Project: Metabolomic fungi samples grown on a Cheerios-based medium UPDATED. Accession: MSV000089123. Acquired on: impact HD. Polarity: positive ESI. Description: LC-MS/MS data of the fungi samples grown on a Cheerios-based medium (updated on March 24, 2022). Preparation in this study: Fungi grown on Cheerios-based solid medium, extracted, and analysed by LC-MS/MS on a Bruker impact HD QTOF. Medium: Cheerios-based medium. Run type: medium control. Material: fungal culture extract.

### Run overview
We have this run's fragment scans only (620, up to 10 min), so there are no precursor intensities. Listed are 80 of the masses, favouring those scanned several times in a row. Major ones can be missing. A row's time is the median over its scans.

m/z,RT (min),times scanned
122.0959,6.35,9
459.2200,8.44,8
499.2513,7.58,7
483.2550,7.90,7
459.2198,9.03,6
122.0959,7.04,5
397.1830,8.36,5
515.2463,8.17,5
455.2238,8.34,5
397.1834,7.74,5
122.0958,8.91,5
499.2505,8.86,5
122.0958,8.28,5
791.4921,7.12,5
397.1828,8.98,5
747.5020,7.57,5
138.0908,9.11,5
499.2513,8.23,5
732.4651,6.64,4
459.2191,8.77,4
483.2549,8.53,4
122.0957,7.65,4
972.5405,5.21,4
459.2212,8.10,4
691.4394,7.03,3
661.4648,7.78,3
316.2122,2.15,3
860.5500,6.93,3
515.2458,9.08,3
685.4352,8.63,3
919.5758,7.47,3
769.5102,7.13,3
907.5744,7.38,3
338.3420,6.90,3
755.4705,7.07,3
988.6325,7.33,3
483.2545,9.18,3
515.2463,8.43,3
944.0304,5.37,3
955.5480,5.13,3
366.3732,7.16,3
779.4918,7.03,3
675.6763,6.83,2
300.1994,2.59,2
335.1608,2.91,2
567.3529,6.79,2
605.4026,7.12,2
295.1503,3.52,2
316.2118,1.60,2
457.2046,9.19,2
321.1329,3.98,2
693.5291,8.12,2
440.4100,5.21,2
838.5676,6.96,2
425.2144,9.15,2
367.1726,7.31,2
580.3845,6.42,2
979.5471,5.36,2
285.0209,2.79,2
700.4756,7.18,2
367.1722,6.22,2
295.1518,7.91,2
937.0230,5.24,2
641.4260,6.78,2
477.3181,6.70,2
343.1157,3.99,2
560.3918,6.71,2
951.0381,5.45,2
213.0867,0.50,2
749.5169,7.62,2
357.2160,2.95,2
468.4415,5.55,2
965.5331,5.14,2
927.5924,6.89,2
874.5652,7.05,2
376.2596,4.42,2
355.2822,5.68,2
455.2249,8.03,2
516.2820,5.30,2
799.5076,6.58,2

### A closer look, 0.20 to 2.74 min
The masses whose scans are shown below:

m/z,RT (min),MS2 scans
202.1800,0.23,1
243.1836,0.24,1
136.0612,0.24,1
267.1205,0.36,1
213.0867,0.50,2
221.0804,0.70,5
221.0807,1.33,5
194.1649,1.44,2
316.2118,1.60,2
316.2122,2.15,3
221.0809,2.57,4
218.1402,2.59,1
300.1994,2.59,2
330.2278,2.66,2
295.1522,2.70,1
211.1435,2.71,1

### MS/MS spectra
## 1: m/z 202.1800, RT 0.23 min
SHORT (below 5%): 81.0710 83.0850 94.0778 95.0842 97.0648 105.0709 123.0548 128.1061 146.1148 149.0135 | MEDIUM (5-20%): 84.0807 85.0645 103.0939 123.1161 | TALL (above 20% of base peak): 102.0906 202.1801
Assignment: Level 2: 4-Hydroxy-1-(2-hydroxyethyl)-2,2,6,6-tetramethylpiperidine | C11H23NO2 | [M+H]+ | CC1(C)CC(O)CC(C)(C)N1CCO.
Peak formulas, by exact mass: 83.0850 = C6H11+; 84.0807 = C5H10N+ tetrahydropyridinium (piperidine type); 85.0645 = C5H9O+; 102.0906 = C5H12NO+; 123.1161 = C9H15+; 128.1061 = C7H14NO+ (loss of C4H10O); 202.1801 = precursor

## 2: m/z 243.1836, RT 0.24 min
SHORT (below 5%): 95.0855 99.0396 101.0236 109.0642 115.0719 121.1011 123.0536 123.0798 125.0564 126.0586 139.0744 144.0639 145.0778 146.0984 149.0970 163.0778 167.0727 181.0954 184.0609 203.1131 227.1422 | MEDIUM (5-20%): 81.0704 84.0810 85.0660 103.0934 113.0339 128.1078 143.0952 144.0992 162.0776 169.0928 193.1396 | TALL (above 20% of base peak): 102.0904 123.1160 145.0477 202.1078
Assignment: Small ions: 123.1160 C9H15+, 84.0810 C5H10N+, 81.0704 C6H9+. No confident formula. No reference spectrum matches.

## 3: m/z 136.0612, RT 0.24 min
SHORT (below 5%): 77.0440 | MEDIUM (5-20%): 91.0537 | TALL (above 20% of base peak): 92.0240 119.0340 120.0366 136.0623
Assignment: Ion formula probably C5H6N5+.
Peak formulas, by exact mass: 92.0240 = C4H2N3+ (loss of CH4N2); 119.0340 = C5H3N4+ (loss of NH3); 136.0623 = precursor

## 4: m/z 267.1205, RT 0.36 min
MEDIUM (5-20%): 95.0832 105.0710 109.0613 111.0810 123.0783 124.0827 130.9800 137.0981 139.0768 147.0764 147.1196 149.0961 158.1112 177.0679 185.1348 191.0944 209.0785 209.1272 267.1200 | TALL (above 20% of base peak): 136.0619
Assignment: Ion C10H15N6O3+, likely [M+H]+ of C10H14N6O3; structure open. A better scan would help confirm this.
Peak formulas, by exact mass: 109.0613 = C2H9N2O3+; 136.0619 = C5H6N5+; 147.0764 = C5H11N2O3+; 267.1200 = precursor
Candidates for C10H14N6O3 [M+H]+, with the chance of each: 7% 2-(aminomethyl)-5-(6-aminopurin-9-yl)oxolane-3,4-diol, NCC1OC(n2cnc3c(N)ncnc32)C(O)C1O; 5% 2'-Amino-2'-deoxyadenosine, Nc1ncnc2c1ncn2C1OC(CO)C(O)C1N; 5% 3'-Amino-3'-deoxyadenosine, Nc1ncnc2c1ncn2C1OC(CO)C(N)C1O; 83% something else

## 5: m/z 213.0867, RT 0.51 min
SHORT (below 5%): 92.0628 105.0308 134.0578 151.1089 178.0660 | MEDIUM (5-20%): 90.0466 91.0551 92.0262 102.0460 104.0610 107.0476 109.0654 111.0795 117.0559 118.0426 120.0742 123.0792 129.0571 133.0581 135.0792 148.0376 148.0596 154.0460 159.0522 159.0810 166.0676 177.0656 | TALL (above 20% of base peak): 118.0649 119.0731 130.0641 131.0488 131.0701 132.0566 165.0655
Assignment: Likely NC(CO)C(O)c1ccc([N+](=O)[O-])cc1 (C9H12N2O4, [M+H]+). Class: Benzene and substituted derivatives.
Peak formulas, by exact mass: 90.0466 = C7H6+•; 102.0460 = C8H6+•; 109.0654 = C7H9O+; 111.0795 = C7H11O+; 118.0649 = C8H8N+ (loss of CH5NO4); 119.0731 = C8H9N+•; 131.0701 = C6H11O3+ (loss of C3H2N2O); 148.0596 = C5H10NO4+ (loss of C4H3N); 165.0655 = C8H9N2O2+ (loss of CH4O2); 177.0656 = C9H9N2O2+ (loss of 2 H2O)
Candidates for C9H12N2O4 [M+H]+, with the chance of each: 76% NC(CO)C(O)c1ccc([N+](=O)[O-])cc1; 24% something else

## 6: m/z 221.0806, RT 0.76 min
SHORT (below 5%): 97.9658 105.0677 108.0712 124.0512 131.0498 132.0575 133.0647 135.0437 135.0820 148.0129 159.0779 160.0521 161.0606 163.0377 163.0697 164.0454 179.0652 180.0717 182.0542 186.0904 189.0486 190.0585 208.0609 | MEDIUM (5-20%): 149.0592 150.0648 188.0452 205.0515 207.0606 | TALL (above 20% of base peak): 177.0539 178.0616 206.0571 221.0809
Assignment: [M+H]+ of C12H12O4; probably Eugenitin, COc1cc2oc(C)cc(=O)c2c(O)c1C or a near isomer.
Peak formulas, by exact mass: 149.0592 = C9H9O2+ (loss of C3H4O2); 177.0539 = C10H9O3+ (loss of C2H4O); 178.0616 = C10H10O3+•; 206.0571 = C11H10O4+•; 221.0809 = precursor
Candidates for C12H12O4 [M+H]+, with the chance of each: 37% Eugenitin, COc1cc2oc(C)cc(=O)c2c(O)c1C; 6% 2,6-dimethyl-5-methoxyl-7-hydroxylchromone, COc1c(C)c(O)cc2oc(C)cc(=O)c12; 4% Isoeugenitin, COc1cc(O)c2c(=O)cc(C)oc2c1C; 53% something else

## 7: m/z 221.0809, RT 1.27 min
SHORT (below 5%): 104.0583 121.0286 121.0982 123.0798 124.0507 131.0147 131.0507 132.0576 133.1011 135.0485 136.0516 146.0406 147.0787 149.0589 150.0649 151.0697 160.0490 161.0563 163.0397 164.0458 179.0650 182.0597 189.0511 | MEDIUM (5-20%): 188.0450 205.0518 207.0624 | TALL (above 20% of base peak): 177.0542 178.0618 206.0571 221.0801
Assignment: [M+H]+ of C12H12O4; probably Eugenitin, COc1cc2oc(C)cc(=O)c2c(O)c1C or a near isomer.
Peak formulas, by exact mass: 149.0589 = C9H9O2+ (loss of C3H4O2); 177.0542 = C10H9O3+ (loss of C2H4O); 178.0618 = C10H10O3+•; 206.0571 = C11H10O4+•; 221.0801 = precursor
Candidates for C12H12O4 [M+H]+, with the chance of each: 37% Eugenitin, COc1cc2oc(C)cc(=O)c2c(O)c1C; 6% 2,6-dimethyl-5-methoxyl-7-hydroxylchromone, COc1c(C)c(O)cc2oc(C)cc(=O)c12; 4% Isoeugenitin, COc1cc(O)c2c(=O)cc(C)oc2c1C; 53% something else

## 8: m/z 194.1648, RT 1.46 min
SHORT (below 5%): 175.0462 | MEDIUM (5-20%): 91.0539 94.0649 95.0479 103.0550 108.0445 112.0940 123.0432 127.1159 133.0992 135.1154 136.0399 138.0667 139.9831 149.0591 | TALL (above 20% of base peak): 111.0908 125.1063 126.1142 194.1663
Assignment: Composition C11H20N3+; not identified further.
Peak formulas, by exact mass: 91.0539 = C7H7+; 94.0649 = C6H8N+; 103.0550 = C8H7+; 111.0908 = C6H11N2+ (loss of C5H9N); 125.1063 = C7H13N2+ (loss of C4H7N); 194.1663 = precursor

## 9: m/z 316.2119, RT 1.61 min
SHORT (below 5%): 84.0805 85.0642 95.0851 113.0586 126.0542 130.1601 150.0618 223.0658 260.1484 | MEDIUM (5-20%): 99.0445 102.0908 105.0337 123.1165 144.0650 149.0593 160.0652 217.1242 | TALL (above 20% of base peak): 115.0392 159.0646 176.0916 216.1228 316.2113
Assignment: Tentatively COC(=O)CCC(=O)OCCN1C(C)(C)CC(O)CC1(C)C (C16H29NO5, [M+H]+).
Peak formulas, by exact mass: 84.0805 = C5H10N+; 85.0642 = C5H9O+; 99.0445 = C5H7O2+; 102.0908 = C5H12NO+; 105.0337 = C7H5O+; 115.0392 = C5H7O3+; 123.1165 = C9H15+; 126.0542 = C6H8NO2+; 144.0650 = C6H10NO3+; 149.0593 = C9H9O2+; 159.0646 = C7H11O4+; 176.0916 = C7H14NO4+; 216.1228 = C10H18NO4+; 316.2113 = precursor
Candidates for C16H29NO5 [M+H]+, with the chance of each: 50% COC(=O)CCC(=O)OCCN1C(C)(C)CC(O)CC1(C)C; 6% C=C(CC(=O)OC)OOCCN1C(C)(C)CC(O)CC1(C)C; 3% COC(=O)CCC(=O)OCCN1C(C)(C)CCC(O)C1(C)C; 41% something else

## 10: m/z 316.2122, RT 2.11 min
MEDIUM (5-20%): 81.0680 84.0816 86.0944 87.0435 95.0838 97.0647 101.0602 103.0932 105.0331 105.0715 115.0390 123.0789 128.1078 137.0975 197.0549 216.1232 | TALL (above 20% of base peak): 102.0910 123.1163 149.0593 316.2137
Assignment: Ion C16H30NO5+, likely [M+H]+ of C16H29NO5; structure open. Class: Fatty Acyls.
Peak formulas, by exact mass: 84.0816 = C5H10N+; 87.0435 = C4H7O2+; 97.0647 = C6H9O+; 101.0602 = C5H9O2+; 102.0910 = C5H12NO+; 105.0331 = C7H5O+; 115.0390 = C5H7O3+; 123.1163 = C9H15+; 149.0593 = C9H9O2+; 216.1232 = C10H18NO4+; 316.2137 = precursor
Candidates for C16H29NO5 [M+H]+, with the chance of each: 21% COC(=O)CCC(=O)OCCN1C(C)(C)CC(O)CC1(C)C; 6% COC(=O)CCC(=O)OC1CC(C)(C)N(CCO)C(C)(C)C1 (in silico); 73% something else

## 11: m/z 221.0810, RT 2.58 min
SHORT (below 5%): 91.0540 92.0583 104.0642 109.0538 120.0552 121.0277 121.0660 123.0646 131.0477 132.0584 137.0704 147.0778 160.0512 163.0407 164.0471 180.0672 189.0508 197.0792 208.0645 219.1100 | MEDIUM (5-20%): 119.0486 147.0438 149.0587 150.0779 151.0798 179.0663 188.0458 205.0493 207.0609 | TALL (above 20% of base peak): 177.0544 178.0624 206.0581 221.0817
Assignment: Composition C12H13O4+; not identified further.

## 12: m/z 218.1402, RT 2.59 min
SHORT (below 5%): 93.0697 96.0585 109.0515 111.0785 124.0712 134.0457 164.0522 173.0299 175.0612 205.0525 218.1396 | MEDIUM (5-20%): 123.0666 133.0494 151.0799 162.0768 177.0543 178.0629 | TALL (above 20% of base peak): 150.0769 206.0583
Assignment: Ion C11H16N5+, likely [M+H]+ of C11H15N5; structure open. A better scan would help confirm this.
Peak formulas, by exact mass: 150.0769 = C6H8N5+ (loss of C5H8); 162.0768 = C7H8N5+ (loss of C4H8); 218.1396 = precursor

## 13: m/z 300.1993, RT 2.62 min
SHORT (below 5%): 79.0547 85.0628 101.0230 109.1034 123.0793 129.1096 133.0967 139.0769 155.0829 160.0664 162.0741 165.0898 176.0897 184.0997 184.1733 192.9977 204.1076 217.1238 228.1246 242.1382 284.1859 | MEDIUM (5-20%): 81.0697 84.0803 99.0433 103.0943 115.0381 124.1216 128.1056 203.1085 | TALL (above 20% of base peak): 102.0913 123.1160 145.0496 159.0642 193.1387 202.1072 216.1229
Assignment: Likely magnesium adduct ion: MgC12H31NO4Na+.

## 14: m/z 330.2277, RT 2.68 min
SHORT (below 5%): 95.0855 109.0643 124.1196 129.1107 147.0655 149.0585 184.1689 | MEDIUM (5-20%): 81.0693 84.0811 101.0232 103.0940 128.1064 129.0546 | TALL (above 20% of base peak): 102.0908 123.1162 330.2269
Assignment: Ion C17H32NO5+, likely [M+H]+ of C17H31NO5; structure open.
Peak formulas, by exact mass: 81.0693 = C6H9+; 84.0811 = C5H10N+; 101.0232 = C4H5O3+; 102.0908 = C5H12NO+; 123.1162 = C9H15+; 128.1064 = C7H14NO+; 129.0546 = C6H9O3+; 330.2269 = precursor
Candidates for C17H31NO5 [M+H]+, with the chance of each: 20% CCOC(=O)CCC(=O)OC1CC(C)(C)N(CCO)C(C)(C)C1 (in silico); 3% CCOC(=O)CCC(=O)OC(C)N1C(C)(C)CC(O)CC1(C)C; 77% something else

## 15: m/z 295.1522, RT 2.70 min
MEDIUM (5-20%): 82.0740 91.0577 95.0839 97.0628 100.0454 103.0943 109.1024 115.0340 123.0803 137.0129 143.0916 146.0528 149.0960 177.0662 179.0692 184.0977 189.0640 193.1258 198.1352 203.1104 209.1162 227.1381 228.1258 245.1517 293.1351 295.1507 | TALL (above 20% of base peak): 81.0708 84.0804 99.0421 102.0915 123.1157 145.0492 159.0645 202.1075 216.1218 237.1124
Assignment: Small ions: 149.0960 C10H13O+, 102.0915 C5H12NO+, 84.0804 C5H10N+. No confident formula. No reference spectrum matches.

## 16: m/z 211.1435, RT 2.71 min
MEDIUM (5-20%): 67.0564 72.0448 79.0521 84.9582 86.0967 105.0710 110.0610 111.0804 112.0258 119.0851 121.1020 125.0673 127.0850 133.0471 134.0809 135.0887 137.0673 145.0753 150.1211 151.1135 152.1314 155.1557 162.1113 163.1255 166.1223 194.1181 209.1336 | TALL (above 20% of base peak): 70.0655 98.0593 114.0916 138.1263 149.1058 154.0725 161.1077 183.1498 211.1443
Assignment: Composition C11H19N2O2+; not identified further.
Peak formulas, by exact mass: 70.0655 = C4H8N+; 72.0448 = C3H6NO+; 86.0967 = C5H12N+; 98.0593 = C5H8NO+; 111.0804 = C7H11O+; 114.0916 = C6H12NO+ (loss of C5H7NO); 119.0851 = C9H11+ (loss of C2H8N2O2); 145.0753 = C9H9N2+; 154.0725 = C7H10N2O2+•; 161.1077 = C10H13N2+; 166.1223 = C10H16NO+ (loss of CH3NO); 183.1498 = C10H19N2O+ (loss of CO); 211.1443 = precursor

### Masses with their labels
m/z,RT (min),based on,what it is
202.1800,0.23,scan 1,"putatively 4-Hydroxy-1-(2-hydroxyethyl)-2,2,6,6-tetramethylpiperidine, C11H23NO2 [M+H]+, usually a lab contaminant"
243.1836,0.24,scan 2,unknown
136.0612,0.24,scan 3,tentatively C5H6N5+
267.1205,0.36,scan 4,probably C10H14N6O3 [M+H]+
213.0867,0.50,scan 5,"likely NC(CO)C(O)c1ccc([N+](=O)[O-])cc1, C9H12N2O4 [M+H]+"
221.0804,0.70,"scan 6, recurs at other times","likely Eugenitin or an isomer, C12H12O4 [M+H]+ (perhaps background, or a peak's tail)"
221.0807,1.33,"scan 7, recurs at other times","likely Eugenitin or an isomer, C12H12O4 [M+H]+ (perhaps background, or a peak's tail)"
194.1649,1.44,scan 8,C11H20N3+
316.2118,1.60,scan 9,"tentatively COC(=O)CCC(=O)OCCN1C(C)(C)CC(O)CC1(C)C, C16H29NO5 [M+H]+, usually a lab contaminant"
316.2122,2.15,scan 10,probably C16H29NO5 [M+H]+
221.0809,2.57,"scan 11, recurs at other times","probably C12H13O4+ (perhaps background, or a peak's tail)"
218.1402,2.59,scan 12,probably C11H15N5 [M+H]+
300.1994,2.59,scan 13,probably a magnesium adduct ion
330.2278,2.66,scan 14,probably C17H31NO5 [M+H]+
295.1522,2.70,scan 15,unknown
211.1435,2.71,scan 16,C11H19N2O2+